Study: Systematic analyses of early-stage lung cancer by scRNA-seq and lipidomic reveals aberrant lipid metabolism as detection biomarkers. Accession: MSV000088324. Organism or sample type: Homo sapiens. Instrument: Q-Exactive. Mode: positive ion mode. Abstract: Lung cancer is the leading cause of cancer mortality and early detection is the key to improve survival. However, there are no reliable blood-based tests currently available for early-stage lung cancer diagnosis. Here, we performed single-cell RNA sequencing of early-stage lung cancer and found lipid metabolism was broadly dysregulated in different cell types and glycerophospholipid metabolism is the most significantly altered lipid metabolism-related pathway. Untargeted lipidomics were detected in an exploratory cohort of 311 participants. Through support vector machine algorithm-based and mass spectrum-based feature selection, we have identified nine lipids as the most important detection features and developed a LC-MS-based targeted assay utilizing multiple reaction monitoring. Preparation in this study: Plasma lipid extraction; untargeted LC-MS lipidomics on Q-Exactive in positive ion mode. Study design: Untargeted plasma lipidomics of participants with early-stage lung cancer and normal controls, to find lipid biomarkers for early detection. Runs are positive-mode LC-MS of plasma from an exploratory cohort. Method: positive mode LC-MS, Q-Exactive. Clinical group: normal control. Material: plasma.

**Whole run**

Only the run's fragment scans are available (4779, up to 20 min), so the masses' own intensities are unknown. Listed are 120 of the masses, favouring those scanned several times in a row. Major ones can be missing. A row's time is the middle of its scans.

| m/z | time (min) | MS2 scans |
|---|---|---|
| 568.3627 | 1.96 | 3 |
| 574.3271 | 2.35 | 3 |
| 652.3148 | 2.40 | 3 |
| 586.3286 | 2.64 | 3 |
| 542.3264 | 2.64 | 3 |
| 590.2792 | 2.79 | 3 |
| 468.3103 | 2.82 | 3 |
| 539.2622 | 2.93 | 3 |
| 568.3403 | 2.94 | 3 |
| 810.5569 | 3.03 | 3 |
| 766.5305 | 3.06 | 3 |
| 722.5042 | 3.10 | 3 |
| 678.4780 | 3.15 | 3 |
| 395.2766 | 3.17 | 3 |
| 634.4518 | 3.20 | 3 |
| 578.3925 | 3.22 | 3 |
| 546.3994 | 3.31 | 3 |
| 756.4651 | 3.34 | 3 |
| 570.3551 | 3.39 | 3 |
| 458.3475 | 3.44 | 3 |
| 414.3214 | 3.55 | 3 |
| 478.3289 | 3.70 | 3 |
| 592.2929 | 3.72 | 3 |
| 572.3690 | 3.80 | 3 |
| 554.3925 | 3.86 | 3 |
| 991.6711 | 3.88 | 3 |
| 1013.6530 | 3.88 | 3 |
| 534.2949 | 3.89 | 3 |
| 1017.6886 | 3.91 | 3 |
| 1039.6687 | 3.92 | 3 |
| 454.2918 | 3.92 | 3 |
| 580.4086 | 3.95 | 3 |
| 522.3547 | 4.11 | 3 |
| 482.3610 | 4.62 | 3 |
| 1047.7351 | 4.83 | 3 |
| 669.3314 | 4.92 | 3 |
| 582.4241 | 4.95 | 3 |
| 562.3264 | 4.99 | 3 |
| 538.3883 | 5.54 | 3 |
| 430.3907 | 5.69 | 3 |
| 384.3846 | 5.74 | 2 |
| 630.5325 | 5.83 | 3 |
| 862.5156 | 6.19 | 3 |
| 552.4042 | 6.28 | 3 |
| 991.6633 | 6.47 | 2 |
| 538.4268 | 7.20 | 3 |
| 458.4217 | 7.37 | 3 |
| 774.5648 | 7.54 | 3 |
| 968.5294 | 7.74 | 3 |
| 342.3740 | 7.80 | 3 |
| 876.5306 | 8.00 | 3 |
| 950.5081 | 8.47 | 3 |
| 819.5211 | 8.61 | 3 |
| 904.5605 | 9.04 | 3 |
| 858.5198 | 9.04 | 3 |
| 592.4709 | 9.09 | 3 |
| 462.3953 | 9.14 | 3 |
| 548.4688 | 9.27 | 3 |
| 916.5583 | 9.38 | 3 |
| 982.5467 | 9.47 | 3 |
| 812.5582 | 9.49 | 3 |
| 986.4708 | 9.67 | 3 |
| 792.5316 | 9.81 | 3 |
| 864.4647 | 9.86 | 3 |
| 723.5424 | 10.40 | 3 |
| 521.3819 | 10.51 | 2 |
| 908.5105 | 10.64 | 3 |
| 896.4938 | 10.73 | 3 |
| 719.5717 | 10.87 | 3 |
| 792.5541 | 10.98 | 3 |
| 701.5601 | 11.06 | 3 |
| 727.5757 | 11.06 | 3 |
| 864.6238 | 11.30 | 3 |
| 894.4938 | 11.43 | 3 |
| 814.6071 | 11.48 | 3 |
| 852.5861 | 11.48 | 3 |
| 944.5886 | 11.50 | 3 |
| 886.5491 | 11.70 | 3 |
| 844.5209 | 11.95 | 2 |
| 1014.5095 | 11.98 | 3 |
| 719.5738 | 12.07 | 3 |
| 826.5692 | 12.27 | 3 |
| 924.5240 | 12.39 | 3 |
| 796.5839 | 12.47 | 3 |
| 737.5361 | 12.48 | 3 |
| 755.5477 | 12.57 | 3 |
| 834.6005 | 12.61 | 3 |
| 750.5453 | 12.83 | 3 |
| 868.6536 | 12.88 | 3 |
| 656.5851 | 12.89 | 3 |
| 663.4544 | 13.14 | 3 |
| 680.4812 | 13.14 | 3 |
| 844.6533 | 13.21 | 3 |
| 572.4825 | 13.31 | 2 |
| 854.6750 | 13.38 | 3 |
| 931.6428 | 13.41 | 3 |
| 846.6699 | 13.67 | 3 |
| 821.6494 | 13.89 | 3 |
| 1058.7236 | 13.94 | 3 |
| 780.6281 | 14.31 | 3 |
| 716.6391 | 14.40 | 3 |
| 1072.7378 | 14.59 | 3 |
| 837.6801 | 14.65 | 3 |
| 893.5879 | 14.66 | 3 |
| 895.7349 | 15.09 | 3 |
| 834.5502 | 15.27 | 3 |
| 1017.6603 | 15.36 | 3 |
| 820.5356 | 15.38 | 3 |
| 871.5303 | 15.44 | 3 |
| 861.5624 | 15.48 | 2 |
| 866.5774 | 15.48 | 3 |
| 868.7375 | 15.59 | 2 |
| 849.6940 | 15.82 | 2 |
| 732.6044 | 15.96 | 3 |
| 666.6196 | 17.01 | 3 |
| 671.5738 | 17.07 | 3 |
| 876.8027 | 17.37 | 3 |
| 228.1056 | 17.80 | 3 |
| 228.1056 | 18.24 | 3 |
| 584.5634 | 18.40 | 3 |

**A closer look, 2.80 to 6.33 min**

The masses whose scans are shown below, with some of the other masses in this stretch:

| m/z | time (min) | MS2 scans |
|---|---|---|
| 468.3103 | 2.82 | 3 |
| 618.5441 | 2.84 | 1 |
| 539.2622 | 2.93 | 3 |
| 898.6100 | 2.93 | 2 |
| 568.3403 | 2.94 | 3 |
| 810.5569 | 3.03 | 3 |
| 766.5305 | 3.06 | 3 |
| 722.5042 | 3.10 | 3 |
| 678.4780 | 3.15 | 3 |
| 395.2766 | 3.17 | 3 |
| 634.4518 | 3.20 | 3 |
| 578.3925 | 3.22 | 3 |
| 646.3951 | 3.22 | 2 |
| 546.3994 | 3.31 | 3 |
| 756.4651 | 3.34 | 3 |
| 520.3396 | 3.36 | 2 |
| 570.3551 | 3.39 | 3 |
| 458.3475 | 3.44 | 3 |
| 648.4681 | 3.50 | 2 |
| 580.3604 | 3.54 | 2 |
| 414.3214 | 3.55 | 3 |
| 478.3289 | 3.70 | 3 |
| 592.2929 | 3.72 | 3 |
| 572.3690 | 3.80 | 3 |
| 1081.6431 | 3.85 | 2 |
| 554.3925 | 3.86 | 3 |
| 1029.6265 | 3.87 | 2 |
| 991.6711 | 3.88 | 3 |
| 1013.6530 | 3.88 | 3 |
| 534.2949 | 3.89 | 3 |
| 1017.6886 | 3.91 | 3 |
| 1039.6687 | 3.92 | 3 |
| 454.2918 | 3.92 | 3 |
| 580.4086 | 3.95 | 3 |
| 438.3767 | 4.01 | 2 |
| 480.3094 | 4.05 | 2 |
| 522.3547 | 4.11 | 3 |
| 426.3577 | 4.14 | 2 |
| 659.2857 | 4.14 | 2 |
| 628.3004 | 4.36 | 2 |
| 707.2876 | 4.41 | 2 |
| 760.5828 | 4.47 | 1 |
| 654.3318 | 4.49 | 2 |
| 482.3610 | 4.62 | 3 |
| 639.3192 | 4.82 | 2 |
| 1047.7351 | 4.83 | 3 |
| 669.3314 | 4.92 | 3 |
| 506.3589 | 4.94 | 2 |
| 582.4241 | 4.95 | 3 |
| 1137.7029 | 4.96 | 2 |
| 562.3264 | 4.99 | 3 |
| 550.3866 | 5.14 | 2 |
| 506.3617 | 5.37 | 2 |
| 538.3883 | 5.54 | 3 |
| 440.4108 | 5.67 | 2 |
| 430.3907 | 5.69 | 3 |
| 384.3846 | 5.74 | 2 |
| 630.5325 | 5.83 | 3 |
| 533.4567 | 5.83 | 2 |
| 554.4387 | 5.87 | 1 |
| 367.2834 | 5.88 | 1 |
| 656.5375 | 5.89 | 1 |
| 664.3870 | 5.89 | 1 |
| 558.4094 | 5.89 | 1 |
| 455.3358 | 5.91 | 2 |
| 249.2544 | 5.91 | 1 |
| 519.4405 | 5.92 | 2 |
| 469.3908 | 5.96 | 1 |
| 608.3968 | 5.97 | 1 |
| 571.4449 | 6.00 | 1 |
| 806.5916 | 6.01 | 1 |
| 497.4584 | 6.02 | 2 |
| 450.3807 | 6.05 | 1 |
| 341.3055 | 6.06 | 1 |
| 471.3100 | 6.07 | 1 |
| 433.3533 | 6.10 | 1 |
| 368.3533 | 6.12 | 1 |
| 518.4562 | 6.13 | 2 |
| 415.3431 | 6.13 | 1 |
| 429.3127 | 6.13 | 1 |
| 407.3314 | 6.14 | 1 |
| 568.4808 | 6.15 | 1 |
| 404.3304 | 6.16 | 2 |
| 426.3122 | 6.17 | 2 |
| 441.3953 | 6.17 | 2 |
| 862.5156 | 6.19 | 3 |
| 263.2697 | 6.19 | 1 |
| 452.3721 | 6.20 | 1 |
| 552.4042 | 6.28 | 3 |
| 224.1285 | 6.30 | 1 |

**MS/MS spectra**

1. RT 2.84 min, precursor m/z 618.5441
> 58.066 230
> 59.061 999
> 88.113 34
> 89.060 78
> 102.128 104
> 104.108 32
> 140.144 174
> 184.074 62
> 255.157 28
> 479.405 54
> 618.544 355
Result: Small ions: 140.144 C9H18N+, 102.128 C6H16N+, 89.060 C4H9O2+, 59.061 C2H7N2+, 58.066 C3H8N+. No confident formula. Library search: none.

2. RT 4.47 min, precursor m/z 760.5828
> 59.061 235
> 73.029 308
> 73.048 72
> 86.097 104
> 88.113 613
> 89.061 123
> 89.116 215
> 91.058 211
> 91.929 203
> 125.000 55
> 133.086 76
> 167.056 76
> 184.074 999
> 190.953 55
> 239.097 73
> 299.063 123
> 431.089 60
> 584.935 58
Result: Level 3: PC 34:1 | C42H82NO8P | [M+H]+. Sum composition; the individual chains are not resolved.
Peak formulas, by exact mass: 125.000: C2H6O4P+; 88.113: C5H14N+; 86.097: C5H12N+; 73.029: C3H5O2+

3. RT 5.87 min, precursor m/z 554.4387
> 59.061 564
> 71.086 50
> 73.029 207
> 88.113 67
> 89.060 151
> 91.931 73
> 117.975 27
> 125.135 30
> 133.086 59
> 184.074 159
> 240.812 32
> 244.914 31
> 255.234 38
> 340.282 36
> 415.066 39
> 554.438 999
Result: Small ions: 89.060 C4H9O2+, 88.113 C5H14N+, 73.029 C3H5O2+, 71.086 C5H11+, 59.061 C2H7N2+. Often a marker: 89.060 (polyethylene glycol unit); isomers are possible. No confident formula. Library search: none.

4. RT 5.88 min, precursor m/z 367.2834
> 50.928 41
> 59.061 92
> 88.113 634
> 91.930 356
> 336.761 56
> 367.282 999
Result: Small ions: 88.113 C5H14N+, 59.061 C2H7N2+. No confident formula. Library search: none.

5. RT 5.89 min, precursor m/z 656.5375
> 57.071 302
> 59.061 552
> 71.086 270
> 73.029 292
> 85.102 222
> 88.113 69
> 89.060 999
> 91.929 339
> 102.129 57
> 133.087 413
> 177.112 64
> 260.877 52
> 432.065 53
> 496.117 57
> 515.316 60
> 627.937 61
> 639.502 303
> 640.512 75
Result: Best ion formula, uncertain: C34H74NO10+. A better scan would help confirm this. (p = 0.69).
Peak formulas, by exact mass: 639.502: C34H71O10+ (NH3 lost); 85.102: C6H13+; 73.029: C3H5O2+; 71.086: C5H11+; 57.071: C4H9+
Structure candidates for C34H70O10 [M+NH4]+, most likely first: CCCCCCCCCCCCCCCCOCCOCCOCCOCCOCCOCCOCCOCCOCCO: 44%; none of these: 56%

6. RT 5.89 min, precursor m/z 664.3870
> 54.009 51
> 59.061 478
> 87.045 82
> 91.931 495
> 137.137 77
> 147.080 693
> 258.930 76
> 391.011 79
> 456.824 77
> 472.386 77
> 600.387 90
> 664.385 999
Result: Small ions: 87.045 C4H7O2+, 59.061 C2H7N2+. No confident formula. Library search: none.

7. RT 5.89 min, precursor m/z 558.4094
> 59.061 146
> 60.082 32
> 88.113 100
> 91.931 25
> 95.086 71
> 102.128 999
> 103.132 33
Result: Small ions: 102.128 C6H16N+, 95.086 C7H11+, 88.113 C5H14N+, 59.061 C2H7N2+. No confident formula. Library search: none.

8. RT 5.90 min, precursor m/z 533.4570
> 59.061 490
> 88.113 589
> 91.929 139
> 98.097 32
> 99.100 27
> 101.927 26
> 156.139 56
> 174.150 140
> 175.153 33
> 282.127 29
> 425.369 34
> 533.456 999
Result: The ion is C32H62NaO4+. Another ion of the same compound would help confirm this. Some main peaks are unassigned, so the spectrum may be mixed.

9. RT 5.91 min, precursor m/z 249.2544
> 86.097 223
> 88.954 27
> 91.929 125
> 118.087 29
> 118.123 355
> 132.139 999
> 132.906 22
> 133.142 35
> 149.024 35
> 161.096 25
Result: Small ions: 132.139 C7H18NO+, 118.123 C6H16NO+. No confident formula. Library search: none.

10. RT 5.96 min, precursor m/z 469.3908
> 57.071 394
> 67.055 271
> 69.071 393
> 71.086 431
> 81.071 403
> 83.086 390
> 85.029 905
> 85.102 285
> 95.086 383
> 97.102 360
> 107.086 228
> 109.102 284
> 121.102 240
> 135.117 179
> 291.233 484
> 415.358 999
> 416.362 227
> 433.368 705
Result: Best ion formula, uncertain: C28H53O5+. A better scan would help confirm this. (p = 0.71).
Peak formulas, by exact mass: 433.368: C28H49O3+ (2 H2O lost); 415.358: C28H47O2+ (3 H2O lost); 135.117: C10H15+; 121.102: C9H13+; 109.102: C8H13+; 107.086: C8H11+; 97.102: C7H13+; 95.086: C7H11+; 85.102: C6H13+; 85.029: C4H5O2+; 83.086: C6H11+; 81.071: C6H9+; 71.086: C5H11+; 69.071: C5H9+; 67.055: C5H7+; 57.071: C4H9+

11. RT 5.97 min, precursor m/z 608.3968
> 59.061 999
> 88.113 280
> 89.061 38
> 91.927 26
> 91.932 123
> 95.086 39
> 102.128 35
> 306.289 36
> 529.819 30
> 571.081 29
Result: Small ions: 88.113 C5H14N+, 59.061 C2H7N2+. No confident formula. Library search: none.

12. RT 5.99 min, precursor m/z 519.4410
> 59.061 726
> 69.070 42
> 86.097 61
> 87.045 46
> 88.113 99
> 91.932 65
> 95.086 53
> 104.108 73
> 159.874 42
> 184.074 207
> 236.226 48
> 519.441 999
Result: Best ion formula, uncertain: C31H60NaO4+. Another ion of the same compound would help confirm this.

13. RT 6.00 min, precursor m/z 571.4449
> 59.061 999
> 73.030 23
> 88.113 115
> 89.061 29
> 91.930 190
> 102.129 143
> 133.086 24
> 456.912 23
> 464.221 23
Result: Small ions: 102.129 C6H16N+, 88.113 C5H14N+, 59.061 C2H7N2+. Tentative formulas, best first: C35H59N2O4+ 0.15. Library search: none.

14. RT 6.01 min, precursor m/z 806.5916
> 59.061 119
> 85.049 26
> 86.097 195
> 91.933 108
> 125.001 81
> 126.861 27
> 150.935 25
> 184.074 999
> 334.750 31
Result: Tentatively the lipid PC 35:1;O2 (C43H84NO10P, [M+H]+). (p = 0.56).
Peak formulas, by exact mass: 125.001: C2H6O4P+; 86.097: C5H12N+

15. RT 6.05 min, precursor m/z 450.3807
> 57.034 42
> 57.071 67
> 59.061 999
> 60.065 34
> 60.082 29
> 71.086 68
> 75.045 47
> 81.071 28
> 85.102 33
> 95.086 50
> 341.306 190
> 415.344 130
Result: Best ion formula, uncertain: C24H52NO6+. Some main peaks are unassigned, so the spectrum may be mixed.

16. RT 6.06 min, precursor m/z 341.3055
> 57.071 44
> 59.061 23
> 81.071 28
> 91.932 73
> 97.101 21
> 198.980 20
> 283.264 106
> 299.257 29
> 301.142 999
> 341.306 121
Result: The ion is C21H41O3+. Some main peaks are unassigned, so the spectrum may be mixed.

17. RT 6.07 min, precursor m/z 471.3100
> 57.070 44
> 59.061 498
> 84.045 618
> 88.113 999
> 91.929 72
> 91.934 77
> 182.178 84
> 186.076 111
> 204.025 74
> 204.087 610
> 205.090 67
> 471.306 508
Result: Best ion formula, uncertain: C24H48KO6+. Another ion of the same compound would help confirm this. Some main peaks are unassigned, so the spectrum may be mixed.

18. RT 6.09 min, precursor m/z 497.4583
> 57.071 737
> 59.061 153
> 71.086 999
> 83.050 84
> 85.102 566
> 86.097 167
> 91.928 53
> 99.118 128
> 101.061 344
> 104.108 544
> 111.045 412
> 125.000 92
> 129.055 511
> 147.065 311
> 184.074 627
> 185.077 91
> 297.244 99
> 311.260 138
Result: Small ions: 104.108 C5H14NO+, 99.118 C7H15+, 86.097 C5H12N+, 85.102 C6H13+, 71.086 C5H11+, 59.061 C2H7N2+, 57.071 C4H9+. Often a marker: 104.108 (choline); isomers are possible. No confident formula. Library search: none.

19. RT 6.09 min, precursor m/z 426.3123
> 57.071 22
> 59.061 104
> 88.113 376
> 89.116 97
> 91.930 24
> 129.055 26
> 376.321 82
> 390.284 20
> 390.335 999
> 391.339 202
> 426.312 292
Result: Mass differences fit HCl to 390.335. Small ions: 88.113 C5H14N+, 59.061 C2H7N2+. No confident formula. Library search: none.

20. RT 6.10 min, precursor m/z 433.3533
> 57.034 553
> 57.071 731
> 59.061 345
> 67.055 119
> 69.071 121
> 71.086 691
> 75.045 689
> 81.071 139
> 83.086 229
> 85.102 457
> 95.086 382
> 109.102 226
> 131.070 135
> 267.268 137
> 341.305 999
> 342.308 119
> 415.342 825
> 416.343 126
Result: Tentatively 3-(2,3-Dihydroxypropoxy)-2-hydroxypropyl stearate, CCCCCCCCCCCCCCCCCC(=O)OCC(O)COCC(O)CO or a related isomer (C24H48O6, [M+H]+). (p = 0.57). Likely class: Glycerolipids.
Peak formulas, by exact mass: 415.342: C24H47O5+ (H2O lost); 341.305: C21H41O3+ (C3H8O3 lost); 267.268: C18H35O+; 131.070: C6H11O3+; 109.102: C8H13+; 95.086: C7H11+; 85.102: C6H13+; 83.086: C6H11+; 81.071: C6H9+; 75.045: C3H7O2+; 71.086: C5H11+; 69.071: C5H9+; 67.055: C5H7+; 57.071: C4H9+; 57.034: C3H5O+

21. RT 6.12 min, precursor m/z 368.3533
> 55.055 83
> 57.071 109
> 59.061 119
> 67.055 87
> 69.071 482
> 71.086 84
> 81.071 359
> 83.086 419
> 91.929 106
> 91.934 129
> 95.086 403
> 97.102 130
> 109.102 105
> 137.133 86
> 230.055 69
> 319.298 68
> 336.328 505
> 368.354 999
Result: Ion C23H46NO2+, likely [M+H]+ of C23H45NO2; structure open. A better scan would help confirm this. (p = 0.87).
Peak formulas, by exact mass: 368.354: C23H46NO2+ precursor; 336.328: C22H42NO+ (CH4O lost); 137.133: C10H17+; 109.102: C8H13+; 97.102: C7H13+; 95.086: C7H11+; 83.086: C6H11+; 81.071: C6H9+; 71.086: C5H11+; 69.071: C5H9+; 67.055: C5H7+; 57.071: C4H9+; 55.055: C4H7+

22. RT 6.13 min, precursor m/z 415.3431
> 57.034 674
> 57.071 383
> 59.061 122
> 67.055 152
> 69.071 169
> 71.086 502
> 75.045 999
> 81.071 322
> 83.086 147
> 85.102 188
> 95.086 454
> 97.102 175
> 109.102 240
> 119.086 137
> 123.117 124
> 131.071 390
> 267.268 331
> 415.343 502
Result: Comes out with scan 20, and the two masses fit one molecule, C24H48O6, as [M+H]+ there and [M+H-H2O]+ here. The ion is then C24H47O5+.
Peak formulas, by exact mass: 415.343: C24H47O5+ precursor; 267.268: C18H35O+; 131.071: C6H11O3+; 123.117: C9H15+; 119.086: C9H11+; 109.102: C8H13+; 97.102: C7H13+; 95.086: C7H11+; 85.102: C6H13+; 83.086: C6H11+; 81.071: C6H9+; 75.045: C3H7O2+; 71.086: C5H11+; 69.071: C5H9+; 67.055: C5H7+; 57.071: C4H9+; 57.034: C3H5O+
Structure candidates for C24H48O6 [M+H-H2O]+, most likely first: 3-(2,3-Dihydroxypropoxy)-2-hydroxypropyl stearate, CCCCCCCCCCCCCCCCCC(=O)OCC(O)COCC(O)CO: 11%; [2-(2,3-dihydroxypropoxy)-3-hydroxypropyl] octadecanoate, CCCCCCCCCCCCCCCCCC(=O)OCC(CO)OCC(O)CO: 3%; none of these: 86%

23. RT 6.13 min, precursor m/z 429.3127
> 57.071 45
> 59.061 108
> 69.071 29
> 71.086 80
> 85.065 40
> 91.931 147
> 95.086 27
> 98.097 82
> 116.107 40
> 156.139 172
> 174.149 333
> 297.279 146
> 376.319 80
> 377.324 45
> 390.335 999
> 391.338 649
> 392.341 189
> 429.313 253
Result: Small ions: 98.097 C6H12N+, 71.086 C5H11+, 59.061 C2H7N2+. No confident formula. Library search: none.

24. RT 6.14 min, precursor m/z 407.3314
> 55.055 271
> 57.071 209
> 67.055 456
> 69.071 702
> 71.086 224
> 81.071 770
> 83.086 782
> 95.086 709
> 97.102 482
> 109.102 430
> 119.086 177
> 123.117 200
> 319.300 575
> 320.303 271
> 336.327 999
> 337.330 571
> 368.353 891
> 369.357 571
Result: Small ions: 123.117 C9H15+, 119.086 C9H11+, 109.102 C8H13+, 97.102 C7H13+, 95.086 C7H11+, 83.086 C6H11+, 81.071 C6H9+, 71.086 C5H11+, 69.071 C5H9+, 67.055 C5H7+, 57.071 C4H9+, 55.055 C4H7+. No confident formula. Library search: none.

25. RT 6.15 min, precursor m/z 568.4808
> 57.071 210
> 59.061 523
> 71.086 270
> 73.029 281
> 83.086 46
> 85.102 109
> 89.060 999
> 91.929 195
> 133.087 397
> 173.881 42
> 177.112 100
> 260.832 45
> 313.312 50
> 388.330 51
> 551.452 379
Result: Tentatively CCCCCCCCCCCCCCCCOCCOCCOCCOCCOCCOCCOCCO or a related isomer (C30H62O8, [M+NH4]+). (p = 0.60).
Peak formulas, by exact mass: 551.452: C30H63O8+ (NH3 lost); 85.102: C6H13+; 83.086: C6H11+; 73.029: C3H5O2+; 71.086: C5H11+; 57.071: C4H9+

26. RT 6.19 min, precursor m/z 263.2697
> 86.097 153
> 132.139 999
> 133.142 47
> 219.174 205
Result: Best ion formula, uncertain: C14H35N2O2+. (p = 0.78).
Peak formulas, by exact mass: 132.139: C7H18NO+; 86.097: C5H12N+

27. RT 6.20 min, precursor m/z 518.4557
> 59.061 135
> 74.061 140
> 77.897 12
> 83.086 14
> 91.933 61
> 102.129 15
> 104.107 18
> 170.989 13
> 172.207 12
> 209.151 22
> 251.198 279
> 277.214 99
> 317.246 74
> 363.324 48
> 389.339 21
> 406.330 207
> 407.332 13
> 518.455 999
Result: Small ions: 104.107 C5H14NO+, 102.129 C6H16N+, 83.086 C6H11+, 74.061 C3H8NO+, 59.061 C2H7N2+. No confident formula. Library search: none.

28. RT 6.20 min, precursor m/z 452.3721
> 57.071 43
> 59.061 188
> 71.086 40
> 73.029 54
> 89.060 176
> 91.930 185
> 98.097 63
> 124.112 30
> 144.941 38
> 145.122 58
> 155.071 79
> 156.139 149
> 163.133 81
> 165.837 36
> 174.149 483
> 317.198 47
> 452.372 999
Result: Ion C25H51NNaO4+, likely [M+Na]+ of C25H51NO4; structure open. (p = 0.89). Likely class: Fatty Acyls. Another ion of the same compound would help confirm this.
Peak formulas, by exact mass: 452.372: C25H51NNaO4+ precursor; 174.149: C9H20NO2+; 163.133: C8H19O3+; 156.139: C9H18NO+; 155.071: C8H11O3+; 145.122: C8H17O2+; 124.112: C8H14N+; 98.097: C6H12N+; 73.029: C3H5O2+; 71.086: C5H11+; 57.071: C4H9+

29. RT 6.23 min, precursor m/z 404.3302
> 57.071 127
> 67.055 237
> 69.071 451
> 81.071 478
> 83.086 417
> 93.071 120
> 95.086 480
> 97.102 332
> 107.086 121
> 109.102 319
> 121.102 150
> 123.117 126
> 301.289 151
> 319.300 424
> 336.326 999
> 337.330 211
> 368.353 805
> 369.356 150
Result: Best ion formula, uncertain: C23H47ClNO2+. (p = 0.52).
Peak formulas, by exact mass: 368.353: C23H46NO2+ (HCl lost); 336.326: C22H42NO+; 123.117: C9H15+; 121.102: C9H13+; 109.102: C8H13+; 107.086: C8H11+; 97.102: C7H13+; 95.086: C7H11+; 93.071: C7H9+; 83.086: C6H11+; 81.071: C6H9+; 69.071: C5H9+; 67.055: C5H7+; 57.071: C4H9+

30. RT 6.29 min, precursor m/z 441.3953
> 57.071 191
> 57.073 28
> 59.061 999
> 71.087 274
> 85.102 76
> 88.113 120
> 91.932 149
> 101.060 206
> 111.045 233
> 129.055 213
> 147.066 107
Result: Ion C27H53O4+, likely [M+H]+ of C27H52O4; structure open. Some main peaks are unassigned, so the spectrum may be mixed.

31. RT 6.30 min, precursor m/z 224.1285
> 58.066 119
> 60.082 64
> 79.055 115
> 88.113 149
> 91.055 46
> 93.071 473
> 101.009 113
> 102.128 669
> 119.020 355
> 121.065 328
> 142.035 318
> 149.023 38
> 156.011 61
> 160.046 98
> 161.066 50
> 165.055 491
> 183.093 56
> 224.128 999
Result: The ion is C12H18NO3+. (p = 1.00).
Peak formulas, by exact mass: 224.128: C12H18NO3+ precursor; 165.055: C9H9O3+ (C3H9N lost); 121.065: C8H9O+; 93.071: C7H9+; 91.055: C7H7+; 88.113: C5H14N+; 79.055: C6H7+; 60.082: C3H10N+; 58.066: C3H8N+

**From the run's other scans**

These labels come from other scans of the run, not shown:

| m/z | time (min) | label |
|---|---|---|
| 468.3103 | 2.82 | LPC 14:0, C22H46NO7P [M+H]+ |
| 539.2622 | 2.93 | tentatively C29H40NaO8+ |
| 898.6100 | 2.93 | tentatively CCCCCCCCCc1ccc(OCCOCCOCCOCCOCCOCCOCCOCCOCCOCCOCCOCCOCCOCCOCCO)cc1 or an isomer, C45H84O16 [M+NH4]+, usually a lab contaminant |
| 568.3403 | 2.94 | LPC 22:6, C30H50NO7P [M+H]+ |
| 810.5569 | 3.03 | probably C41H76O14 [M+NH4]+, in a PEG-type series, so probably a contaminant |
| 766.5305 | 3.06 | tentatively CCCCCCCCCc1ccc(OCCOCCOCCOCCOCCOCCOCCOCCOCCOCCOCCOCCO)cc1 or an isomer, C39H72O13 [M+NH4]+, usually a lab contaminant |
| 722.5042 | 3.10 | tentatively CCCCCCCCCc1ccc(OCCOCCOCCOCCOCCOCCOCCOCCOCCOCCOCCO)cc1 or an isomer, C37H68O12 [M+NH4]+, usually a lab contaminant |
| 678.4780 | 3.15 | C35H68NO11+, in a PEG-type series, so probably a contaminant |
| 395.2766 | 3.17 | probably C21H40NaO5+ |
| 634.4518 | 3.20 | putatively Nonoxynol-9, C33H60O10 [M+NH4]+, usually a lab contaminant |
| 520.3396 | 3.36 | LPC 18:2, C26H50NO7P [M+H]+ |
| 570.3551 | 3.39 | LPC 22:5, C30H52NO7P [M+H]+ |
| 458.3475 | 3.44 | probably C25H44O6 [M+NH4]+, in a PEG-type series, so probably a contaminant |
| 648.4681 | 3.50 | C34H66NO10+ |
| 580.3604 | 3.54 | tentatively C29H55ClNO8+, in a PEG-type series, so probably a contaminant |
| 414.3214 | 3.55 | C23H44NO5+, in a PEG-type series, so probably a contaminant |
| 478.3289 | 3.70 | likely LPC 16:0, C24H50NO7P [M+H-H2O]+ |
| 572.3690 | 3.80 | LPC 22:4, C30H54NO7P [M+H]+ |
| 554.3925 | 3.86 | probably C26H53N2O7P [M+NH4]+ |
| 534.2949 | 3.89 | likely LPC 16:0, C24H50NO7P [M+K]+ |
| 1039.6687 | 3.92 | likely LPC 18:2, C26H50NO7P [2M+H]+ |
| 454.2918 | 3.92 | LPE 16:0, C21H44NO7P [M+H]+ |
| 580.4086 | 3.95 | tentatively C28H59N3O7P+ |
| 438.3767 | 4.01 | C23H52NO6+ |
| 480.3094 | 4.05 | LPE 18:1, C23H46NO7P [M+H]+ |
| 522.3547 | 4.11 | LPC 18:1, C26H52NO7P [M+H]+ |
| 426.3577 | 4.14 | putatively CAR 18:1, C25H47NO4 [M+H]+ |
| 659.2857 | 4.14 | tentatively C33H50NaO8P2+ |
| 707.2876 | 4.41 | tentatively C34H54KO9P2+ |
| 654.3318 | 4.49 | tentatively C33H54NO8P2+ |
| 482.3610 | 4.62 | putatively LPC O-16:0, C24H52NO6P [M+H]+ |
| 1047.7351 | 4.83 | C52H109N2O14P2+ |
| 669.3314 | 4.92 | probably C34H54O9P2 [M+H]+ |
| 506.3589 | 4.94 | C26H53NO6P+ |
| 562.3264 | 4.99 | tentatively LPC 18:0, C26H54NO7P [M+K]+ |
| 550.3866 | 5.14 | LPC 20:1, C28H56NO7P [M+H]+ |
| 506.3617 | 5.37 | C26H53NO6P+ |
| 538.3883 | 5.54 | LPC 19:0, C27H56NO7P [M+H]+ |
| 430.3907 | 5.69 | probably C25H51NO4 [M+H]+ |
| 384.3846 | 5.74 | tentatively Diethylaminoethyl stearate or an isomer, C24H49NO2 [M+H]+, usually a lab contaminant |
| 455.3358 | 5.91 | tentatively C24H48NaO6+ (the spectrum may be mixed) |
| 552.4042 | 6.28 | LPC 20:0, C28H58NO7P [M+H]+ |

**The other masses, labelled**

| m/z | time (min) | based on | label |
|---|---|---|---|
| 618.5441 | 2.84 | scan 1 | unlabelled |
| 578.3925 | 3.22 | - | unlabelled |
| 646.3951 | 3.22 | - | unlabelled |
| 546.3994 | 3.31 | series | likely a PEG-type polymer or detergent, one of a series 44.026 Da apart in neutral mass |
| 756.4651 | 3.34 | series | likely a PEG-type polymer or detergent, one of a series 44.026 Da apart in neutral mass |
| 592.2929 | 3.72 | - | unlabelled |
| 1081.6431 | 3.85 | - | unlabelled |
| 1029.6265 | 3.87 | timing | probably [2M+K]+ of the molecule that gives 534.2949 (likely LPC 16:0) |
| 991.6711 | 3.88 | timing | probably [2M+H]+ of the molecule that gives 534.2949 (likely LPC 16:0) |
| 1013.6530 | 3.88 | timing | probably [2M+Na]+ of the molecule that gives 534.2949 (likely LPC 16:0) |
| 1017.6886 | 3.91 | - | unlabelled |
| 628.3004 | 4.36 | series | likely a PEG-type polymer or detergent, one of a series 44.026 Da apart in neutral mass |
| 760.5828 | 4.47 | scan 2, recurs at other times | PC 34:1, C42H82NO8P [M+H]+ (perhaps background, or a peak's tail) |
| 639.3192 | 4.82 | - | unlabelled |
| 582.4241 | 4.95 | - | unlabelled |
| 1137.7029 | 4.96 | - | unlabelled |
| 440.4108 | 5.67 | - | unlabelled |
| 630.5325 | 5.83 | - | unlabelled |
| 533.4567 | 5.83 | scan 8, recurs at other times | probably C32H62NaO4+ (the spectrum may be mixed) (perhaps background, or a peak's tail) |
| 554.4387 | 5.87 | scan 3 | unlabelled |
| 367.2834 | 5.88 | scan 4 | unlabelled |
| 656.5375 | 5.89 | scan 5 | tentatively C34H74NO10+ |
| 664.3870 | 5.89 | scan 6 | unlabelled |
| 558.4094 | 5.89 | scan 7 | unlabelled |
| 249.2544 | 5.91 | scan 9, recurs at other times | unlabelled (perhaps background, or a peak's tail) |
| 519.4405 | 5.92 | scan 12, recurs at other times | tentatively C31H60NaO4+ (perhaps background, or a peak's tail) |
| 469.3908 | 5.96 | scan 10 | tentatively C28H53O5+ |
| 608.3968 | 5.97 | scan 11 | unlabelled |
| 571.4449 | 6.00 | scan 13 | unlabelled |
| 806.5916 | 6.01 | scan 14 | tentatively PC 35:1;O2, C43H84NO10P [M+H]+ |
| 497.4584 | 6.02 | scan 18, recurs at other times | unlabelled (perhaps background, or a peak's tail) |
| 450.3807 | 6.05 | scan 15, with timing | probably [M+NH4]+ of the molecule that gives 433.3533 (C24H48O6), usually a lab contaminant |
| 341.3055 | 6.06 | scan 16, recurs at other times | probably C21H41O3+ (the spectrum may be mixed) (perhaps background, or a peak's tail) |
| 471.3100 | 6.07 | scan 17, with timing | probably [M+K]+ of the molecule that gives 433.3533 (C24H48O6), usually a lab contaminant |
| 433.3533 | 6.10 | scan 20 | tentatively 3-(2,3-Dihydroxypropoxy)-2-hydroxypropyl stearate or an isomer, C24H48O6 [M+H]+, usually a lab contaminant |
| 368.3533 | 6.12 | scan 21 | probably C23H45NO2 [M+H]+ |
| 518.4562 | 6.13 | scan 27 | unlabelled |
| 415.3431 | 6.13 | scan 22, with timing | probably [M+H-H2O]+ of the molecule that gives 433.3533 (C24H48O6), usually a lab contaminant |
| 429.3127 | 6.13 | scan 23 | unlabelled |
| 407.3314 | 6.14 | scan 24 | unlabelled |
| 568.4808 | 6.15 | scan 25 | tentatively CCCCCCCCCCCCCCCCOCCOCCOCCOCCOCCOCCOCCO or an isomer, C30H62O8 [M+NH4]+, usually a lab contaminant |
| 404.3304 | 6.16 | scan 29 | tentatively C23H47ClNO2+ |
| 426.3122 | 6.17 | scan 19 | unlabelled |
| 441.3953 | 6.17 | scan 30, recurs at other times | probably C27H52O4 [M+H]+ (the spectrum may be mixed) (perhaps background, or a peak's tail) |
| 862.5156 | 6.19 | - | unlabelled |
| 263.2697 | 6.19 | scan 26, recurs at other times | tentatively C14H35N2O2+ (perhaps background, or a peak's tail) |
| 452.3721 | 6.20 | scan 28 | probably C25H51NO4 [M+Na]+ |
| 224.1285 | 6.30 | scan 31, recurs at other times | C12H18NO3+ (perhaps background, or a peak's tail) |

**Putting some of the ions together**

- At 3.89 min, 4 masses probably come from one molecule, likely LPC 16:0 (C24H50NO7P): 534.2949 [M+K]+, 991.6711 [2M+H]+, 1013.6530 [2M+Na]+ and 1029.6265 [2M+K]+.
- At 6.10 min, 4 masses probably come from one molecule, tentatively 3-(2,3-Dihydroxypropoxy)-2-hydroxypropyl stearate or an isomer (C24H48O6), usually a lab contaminant: 433.3533 [M+H]+, 450.3807 [M+NH4]+, 471.3100 [M+K]+ and 415.3431 [M+H-H2O]+.